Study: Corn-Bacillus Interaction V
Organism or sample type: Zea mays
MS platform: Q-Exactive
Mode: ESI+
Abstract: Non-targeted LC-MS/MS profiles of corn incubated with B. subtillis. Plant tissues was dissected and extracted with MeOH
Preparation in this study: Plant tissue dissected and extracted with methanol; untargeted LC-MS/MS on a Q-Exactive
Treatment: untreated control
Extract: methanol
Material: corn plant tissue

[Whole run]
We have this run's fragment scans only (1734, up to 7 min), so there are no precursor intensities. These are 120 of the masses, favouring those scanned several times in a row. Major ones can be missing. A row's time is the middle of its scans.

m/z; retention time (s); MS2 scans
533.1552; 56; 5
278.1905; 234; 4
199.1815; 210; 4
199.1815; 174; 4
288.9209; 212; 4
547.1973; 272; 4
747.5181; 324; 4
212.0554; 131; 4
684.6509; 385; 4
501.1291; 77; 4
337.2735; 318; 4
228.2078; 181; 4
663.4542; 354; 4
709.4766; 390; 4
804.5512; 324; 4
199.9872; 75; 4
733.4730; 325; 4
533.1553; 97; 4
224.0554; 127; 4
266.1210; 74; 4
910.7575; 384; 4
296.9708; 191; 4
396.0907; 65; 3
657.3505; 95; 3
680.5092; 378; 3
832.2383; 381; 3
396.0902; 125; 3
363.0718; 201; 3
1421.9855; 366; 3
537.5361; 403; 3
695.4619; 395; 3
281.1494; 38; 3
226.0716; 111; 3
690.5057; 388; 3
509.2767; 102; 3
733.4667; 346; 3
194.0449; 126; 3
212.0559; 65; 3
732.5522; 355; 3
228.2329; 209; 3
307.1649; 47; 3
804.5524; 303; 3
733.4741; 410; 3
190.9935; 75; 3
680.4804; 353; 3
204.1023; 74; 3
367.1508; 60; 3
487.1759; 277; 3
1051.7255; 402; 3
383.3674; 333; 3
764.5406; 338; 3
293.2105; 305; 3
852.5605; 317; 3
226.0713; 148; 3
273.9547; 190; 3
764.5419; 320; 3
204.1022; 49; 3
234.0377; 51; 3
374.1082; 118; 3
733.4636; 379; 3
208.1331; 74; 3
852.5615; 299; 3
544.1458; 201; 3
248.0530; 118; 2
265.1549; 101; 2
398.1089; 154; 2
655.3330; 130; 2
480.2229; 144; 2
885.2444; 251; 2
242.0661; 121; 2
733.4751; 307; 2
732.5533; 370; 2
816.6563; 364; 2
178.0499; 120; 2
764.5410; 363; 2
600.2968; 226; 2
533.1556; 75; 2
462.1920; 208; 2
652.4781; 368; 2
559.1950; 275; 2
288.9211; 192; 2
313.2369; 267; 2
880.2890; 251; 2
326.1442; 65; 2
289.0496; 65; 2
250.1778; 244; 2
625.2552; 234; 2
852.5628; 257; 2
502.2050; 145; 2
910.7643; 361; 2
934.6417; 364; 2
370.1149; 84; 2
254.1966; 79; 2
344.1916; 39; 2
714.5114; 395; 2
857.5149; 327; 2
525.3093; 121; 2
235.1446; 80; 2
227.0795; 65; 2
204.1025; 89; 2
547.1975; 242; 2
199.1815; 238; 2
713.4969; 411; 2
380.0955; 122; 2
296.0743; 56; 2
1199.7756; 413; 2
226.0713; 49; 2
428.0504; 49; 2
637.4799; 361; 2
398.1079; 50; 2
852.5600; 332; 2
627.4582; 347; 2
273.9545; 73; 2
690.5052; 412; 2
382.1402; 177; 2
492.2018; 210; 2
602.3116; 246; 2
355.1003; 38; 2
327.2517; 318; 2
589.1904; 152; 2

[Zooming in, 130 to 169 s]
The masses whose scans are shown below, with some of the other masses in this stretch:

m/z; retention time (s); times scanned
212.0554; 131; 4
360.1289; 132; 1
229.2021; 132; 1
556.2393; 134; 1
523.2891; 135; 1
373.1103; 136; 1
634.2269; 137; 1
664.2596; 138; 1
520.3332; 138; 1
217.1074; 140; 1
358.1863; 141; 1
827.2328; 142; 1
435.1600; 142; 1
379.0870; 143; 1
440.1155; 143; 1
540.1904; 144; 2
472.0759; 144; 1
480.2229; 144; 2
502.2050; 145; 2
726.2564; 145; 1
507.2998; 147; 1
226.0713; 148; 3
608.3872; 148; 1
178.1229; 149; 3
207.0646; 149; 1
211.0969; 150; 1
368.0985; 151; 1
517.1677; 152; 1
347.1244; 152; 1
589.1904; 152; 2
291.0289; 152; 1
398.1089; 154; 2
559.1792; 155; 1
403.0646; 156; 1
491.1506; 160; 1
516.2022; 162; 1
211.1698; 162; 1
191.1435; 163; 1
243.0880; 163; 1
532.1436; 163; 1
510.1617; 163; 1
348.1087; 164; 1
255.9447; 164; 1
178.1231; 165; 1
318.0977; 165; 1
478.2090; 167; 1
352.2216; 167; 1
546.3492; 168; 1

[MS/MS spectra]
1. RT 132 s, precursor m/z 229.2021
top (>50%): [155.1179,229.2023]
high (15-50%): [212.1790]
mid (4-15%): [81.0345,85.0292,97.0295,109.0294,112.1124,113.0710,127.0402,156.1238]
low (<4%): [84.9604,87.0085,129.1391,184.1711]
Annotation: Likely formula C11H24N4O ([M+H]+, ion C11H25N4O+). Estimated probability 0.90.
Assigned peaks: 229.2023 = C11H25N4O+ (precursor); 155.1179 = C8H15N2O+; 129.1391 = C7H17N2+; 113.0710 = C5H9N2O+; 112.1124 = C7H14N+
Candidates for C11H24N4O [M+H]+, with the chance of each: N-(3-aminopropyl)-N'-(3-isocyanatopropyl)butane-1,4-diamine, NCCCNCCCCNCCCN=C=O (15%); NCCCNCCCCN1CCCNC1=O (in silico) (12%); O=C1NCCCNCCCCNCCCN1 (in silico) (3%); not listed (70%)

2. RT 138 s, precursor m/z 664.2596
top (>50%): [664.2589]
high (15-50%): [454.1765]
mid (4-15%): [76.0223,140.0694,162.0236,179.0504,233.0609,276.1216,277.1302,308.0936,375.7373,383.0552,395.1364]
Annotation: Composition C30H43NNaO14+; not identified further. Another ion of the same compound would help confirm this. Estimated probability 0.93.
Assigned peaks: 664.2589 = C30H43NNaO14+ (precursor); 395.1364 = C20H22NNaO6+•; 233.0609 = C16H9O2+

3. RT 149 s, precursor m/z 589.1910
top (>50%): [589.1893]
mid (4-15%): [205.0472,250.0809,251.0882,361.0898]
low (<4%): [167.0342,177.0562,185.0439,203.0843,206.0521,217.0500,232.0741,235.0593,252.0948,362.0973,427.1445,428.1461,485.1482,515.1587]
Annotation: Likely formula C27H34O13 ([M+Na]+, ion C27H34NaO13+). Estimated probability 0.98.
Assigned peaks: 589.1893 = C27H34NaO13+ (precursor); 362.0973 = C16H19NaO8+•; 361.0898 = C16H18NaO8+; 251.0882 = C11H16NaO5+; 250.0809 = C11H15NaO5+•; 235.0593 = C12H11O5+; 232.0741 = C13H12O4+•; 217.0500 = C12H9O4+; 205.0472 = C9H10NaO4+; 185.0439 = C8H9O5+; 167.0342 = C8H7O4+
Candidates for C27H34O13 [M+Na]+, with the chance of each: COc1cc(C=CC(=O)OCC2OC(Oc3c(OC)cc(CC(O)CO)cc3OC)C(O)C(O)C2O)ccc1O (in silico) (14%); not listed (86%)

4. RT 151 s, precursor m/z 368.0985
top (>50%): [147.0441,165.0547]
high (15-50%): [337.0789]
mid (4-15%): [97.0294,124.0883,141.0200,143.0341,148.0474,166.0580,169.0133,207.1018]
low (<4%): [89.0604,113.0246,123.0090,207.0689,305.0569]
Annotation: Composition C16H18NO9+; not identified further. Estimated probability 0.98.
Assigned peaks: 337.0789 = C15H15NO8+•; 207.1018 = C12H15O3+; 169.0133 = C7H5O5+; 165.0547 = C9H9O3+; 147.0441 = C9H7O2+; 143.0341 = C6H7O4+; 97.0294 = C5H5O2+

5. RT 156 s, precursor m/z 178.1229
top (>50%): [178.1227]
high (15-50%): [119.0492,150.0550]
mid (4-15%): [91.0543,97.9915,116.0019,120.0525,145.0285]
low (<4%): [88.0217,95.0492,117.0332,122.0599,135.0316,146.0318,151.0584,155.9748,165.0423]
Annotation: Composition C11H16NO+; not identified further. Estimated probability 0.96.
Assigned peaks: 178.1227 = C11H16NO+ (precursor); 122.0599 = C7H8NO+; 119.0492 = C8H7O+; 95.0492 = C6H7O+; 91.0543 = C7H7+

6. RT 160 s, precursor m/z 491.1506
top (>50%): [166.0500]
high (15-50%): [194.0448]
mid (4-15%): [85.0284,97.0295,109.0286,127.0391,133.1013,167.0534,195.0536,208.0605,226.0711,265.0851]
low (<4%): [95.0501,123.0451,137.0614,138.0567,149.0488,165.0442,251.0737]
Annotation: Likely formula C19H23NO13 ([M+NH4]+, ion C19H27N2O13+). Estimated probability 0.90. Likely class: Organooxygen compounds.
Assigned peaks: 265.0851 = C17H13O3+; 226.0711 = C10H12NO5+; 208.0605 = C10H10NO4+; 194.0448 = C9H8NO4+; 166.0500 = C8H8NO3+; 133.1013 = C10H13+; 127.0391 = C6H7O3+; 109.0286 = C6H5O2+; 85.0284 = C4H5O2+
Candidates for C19H23NO13 [M+NH4]+, with the chance of each: COc1ccc2c(c1)OC(OC1OC(COC(=O)CC(=O)O)C(O)C(O)C1O)C(=O)N2OC (in silico) (15%); not listed (85%)

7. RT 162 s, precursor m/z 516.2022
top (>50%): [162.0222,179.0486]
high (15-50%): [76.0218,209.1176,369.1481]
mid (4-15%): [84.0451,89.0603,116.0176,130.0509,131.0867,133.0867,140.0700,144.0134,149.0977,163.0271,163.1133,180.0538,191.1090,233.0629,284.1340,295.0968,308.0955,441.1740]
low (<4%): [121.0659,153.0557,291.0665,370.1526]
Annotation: Likely formula C22H33N3O9S ([M+H]+, ion C22H34N3O9S+). Estimated probability 0.88.
Assigned peaks: 369.1481 = C17H25N2O5S+; 308.0955 = C15H18NO4S+; 295.0968 = C10H19N2O6S+; 284.1340 = C10H22NO8+; 209.1176 = C12H17O3+; 162.0222 = C5H8NO3S+; 140.0700 = C7H10NO2+; 133.0867 = C6H13O3+; 130.0509 = C5H8NO3+; 89.0603 = C4H9O2+; 84.0451 = C4H6NO+; 76.0218 = C2H6NS+
Candidates for C22H33N3O9S [M+H]+, with the chance of each: CCC=CCC1C(=O)CC(SCC(NC(=O)CCC(N)C(=O)O)C(=O)NCC(=O)O)C1CC(=O)O (in silico) (6%); CCC=CC(SCC(NC(=O)CCC(N)C(=O)O)C(=O)NCC(=O)O)C1C(=O)CCC1CC(=O)O (in silico) (4%); not listed (90%)

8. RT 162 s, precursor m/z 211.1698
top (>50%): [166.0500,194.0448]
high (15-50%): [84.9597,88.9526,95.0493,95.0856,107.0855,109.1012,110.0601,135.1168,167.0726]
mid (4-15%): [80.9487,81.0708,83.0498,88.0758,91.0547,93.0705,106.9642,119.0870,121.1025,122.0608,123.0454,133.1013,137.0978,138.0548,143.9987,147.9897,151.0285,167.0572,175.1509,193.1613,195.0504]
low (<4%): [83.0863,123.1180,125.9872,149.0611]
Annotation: Composition C13H23O2+; not identified further. This scan alone may not settle the call. Much of the strong signal is not assigned to this ion.

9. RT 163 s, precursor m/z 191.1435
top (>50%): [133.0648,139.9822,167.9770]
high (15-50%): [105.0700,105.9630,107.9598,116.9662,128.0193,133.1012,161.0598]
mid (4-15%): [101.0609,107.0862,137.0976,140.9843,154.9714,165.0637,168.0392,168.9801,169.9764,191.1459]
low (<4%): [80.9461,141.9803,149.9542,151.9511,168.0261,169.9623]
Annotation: Composition C13H19O+; not identified further. Much of the strong signal is not assigned to this ion.

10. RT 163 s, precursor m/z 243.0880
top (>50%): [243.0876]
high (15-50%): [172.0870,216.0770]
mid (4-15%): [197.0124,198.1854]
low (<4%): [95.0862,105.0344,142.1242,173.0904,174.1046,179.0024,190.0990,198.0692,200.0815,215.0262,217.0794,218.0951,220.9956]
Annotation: Likely lumichrome, Cc1cc2nc3[nH]c(=O)[nH]c(=O)c3nc2cc1C (C12H10N4O2, [M+H]+). Estimated probability 0.89.
Assigned peaks: 243.0876 = C12H11N4O2+ (precursor); 216.0770 = C11H10N3O2+; 200.0815 = C11H10N3O+; 172.0870 = C10H10N3+
Candidates for C12H10N4O2 [M+H]+, with the chance of each: lumichrome, Cc1cc2nc3[nH]c(=O)[nH]c(=O)c3nc2cc1C (89%); not listed (11%)

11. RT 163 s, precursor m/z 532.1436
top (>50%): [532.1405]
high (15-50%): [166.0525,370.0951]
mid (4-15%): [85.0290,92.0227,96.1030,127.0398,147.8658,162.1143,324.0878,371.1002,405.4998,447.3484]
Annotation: Tentative composition C23H27NNaO12+. Another ion of the same compound would help confirm this.

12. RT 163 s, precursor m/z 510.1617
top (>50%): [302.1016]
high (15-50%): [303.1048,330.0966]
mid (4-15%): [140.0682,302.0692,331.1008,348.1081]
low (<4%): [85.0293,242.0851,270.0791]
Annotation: Likely formula C23H27NO12 ([M+H]+, ion C23H28NO12+). Estimated probability 0.71.
Assigned peaks: 348.1081 = C17H18NO7+; 330.0966 = C17H16NO6+; 302.1016 = C16H16NO5+

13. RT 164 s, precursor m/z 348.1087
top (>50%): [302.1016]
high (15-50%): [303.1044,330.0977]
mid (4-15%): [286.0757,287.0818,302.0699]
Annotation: Composition C17H18NO7+; not identified further. This scan alone may not settle the call. Estimated probability 0.96.
Assigned peaks: 330.0977 = C17H16NO6+; 302.1016 = C16H16NO5+

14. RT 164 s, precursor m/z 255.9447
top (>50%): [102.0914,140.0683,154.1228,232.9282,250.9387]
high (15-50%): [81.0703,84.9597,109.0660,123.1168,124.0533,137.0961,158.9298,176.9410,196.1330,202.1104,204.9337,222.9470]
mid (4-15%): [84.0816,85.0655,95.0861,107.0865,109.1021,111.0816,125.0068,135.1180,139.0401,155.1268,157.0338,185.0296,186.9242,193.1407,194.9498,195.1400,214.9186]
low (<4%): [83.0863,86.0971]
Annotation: Reads as inorganic or metal-containing ion. This scan alone may not settle the call. Estimated probability 0.78.

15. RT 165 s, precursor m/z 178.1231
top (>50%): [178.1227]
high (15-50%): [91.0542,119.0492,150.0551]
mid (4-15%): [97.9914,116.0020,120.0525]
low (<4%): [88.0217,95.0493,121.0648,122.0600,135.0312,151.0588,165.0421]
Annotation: Composition C11H16NO+; not identified further. Estimated probability 0.96.
Assigned peaks: 178.1227 = C11H16NO+ (precursor); 122.0600 = C7H8NO+; 119.0492 = C8H7O+; 95.0493 = C6H7O+; 91.0542 = C7H7+

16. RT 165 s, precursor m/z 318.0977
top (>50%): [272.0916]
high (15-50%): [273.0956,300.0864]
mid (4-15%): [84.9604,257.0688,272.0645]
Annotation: Likely formula C16H15NO6 ([M+H]+, ion C16H16NO6+). Estimated probability 0.96.
Assigned peaks: 300.0864 = C16H14NO5+; 272.0916 = C15H14NO4+; 257.0688 = C14H11NO4+•

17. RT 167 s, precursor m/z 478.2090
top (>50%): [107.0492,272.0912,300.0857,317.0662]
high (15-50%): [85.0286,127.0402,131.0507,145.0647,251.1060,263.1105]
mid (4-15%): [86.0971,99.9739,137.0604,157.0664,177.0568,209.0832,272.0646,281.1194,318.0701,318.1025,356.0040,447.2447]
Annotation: Fragments with one fitting formula: 137.0604 C8H9O2+, 86.0971 C5H12N+, 85.0286 C4H5O2+. No confident formula. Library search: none.

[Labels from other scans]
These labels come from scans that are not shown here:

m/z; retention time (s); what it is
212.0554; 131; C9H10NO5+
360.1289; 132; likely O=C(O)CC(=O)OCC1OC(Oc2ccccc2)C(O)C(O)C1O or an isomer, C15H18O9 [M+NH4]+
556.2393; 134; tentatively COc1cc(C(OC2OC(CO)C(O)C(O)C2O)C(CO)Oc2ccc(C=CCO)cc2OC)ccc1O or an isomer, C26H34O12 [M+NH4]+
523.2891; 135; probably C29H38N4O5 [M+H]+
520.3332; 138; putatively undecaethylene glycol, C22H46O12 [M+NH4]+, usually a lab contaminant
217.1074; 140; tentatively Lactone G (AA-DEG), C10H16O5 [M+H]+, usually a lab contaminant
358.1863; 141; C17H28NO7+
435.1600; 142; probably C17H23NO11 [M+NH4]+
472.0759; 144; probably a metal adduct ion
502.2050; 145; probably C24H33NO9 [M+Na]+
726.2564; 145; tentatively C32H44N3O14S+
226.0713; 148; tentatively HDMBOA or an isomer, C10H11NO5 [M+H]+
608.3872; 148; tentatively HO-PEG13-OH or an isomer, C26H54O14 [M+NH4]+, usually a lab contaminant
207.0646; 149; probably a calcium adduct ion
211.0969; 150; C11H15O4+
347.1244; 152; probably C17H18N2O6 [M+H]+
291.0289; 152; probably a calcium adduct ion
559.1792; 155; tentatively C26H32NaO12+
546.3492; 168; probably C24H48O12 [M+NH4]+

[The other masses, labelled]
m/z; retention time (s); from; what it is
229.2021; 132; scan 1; probably C11H24N4O [M+H]+
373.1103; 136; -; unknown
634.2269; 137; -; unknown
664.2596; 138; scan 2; probably C30H43NNaO14+
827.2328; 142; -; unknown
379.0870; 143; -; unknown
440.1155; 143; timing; probably [M+Na]+ of the molecule that gives 435.1600 (C17H23NO11)
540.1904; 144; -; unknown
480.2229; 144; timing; probably [M+H]+ of the molecule that gives 502.2050 (C24H33NO9)
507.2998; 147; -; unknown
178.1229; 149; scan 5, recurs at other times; C11H16NO+ (perhaps background, or a peak's tail)
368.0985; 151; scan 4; C16H18NO9+
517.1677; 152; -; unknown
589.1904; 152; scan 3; probably C27H34O13 [M+Na]+
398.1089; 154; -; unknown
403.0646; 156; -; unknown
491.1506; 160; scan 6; probably C19H23NO13 [M+NH4]+
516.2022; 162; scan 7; probably C22H33N3O9S [M+H]+
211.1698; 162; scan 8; probably C13H23O2+ (the spectrum may be mixed)
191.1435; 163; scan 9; probably C13H19O+ (the spectrum may be mixed)
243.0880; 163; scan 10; likely lumichrome, C12H10N4O2 [M+H]+
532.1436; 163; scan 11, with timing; probably [M+Na]+ of the molecule that gives 510.1617 (C23H27NO12)
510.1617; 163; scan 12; probably C23H27NO12 [M+H]+
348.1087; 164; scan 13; probably C17H18NO7+
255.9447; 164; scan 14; probably an inorganic or metal-containing ion
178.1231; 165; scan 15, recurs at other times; C11H16NO+ (perhaps background, or a peak's tail)
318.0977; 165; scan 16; probably C16H15NO6 [M+H]+
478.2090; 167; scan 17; unknown
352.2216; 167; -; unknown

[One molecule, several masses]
- At 142 s, 2 masses probably come from one molecule, C17H23NO11: 435.1600 [M+NH4]+ and 440.1155 [M+Na]+.
- At 145 s, 2 masses probably come from one molecule, C24H33NO9: 502.2050 [M+Na]+ and 480.2229 [M+H]+.
- At 163 s, 2 masses probably come from one molecule, C23H27NO12: 510.1617 [M+H]+ and 532.1436 [M+Na]+.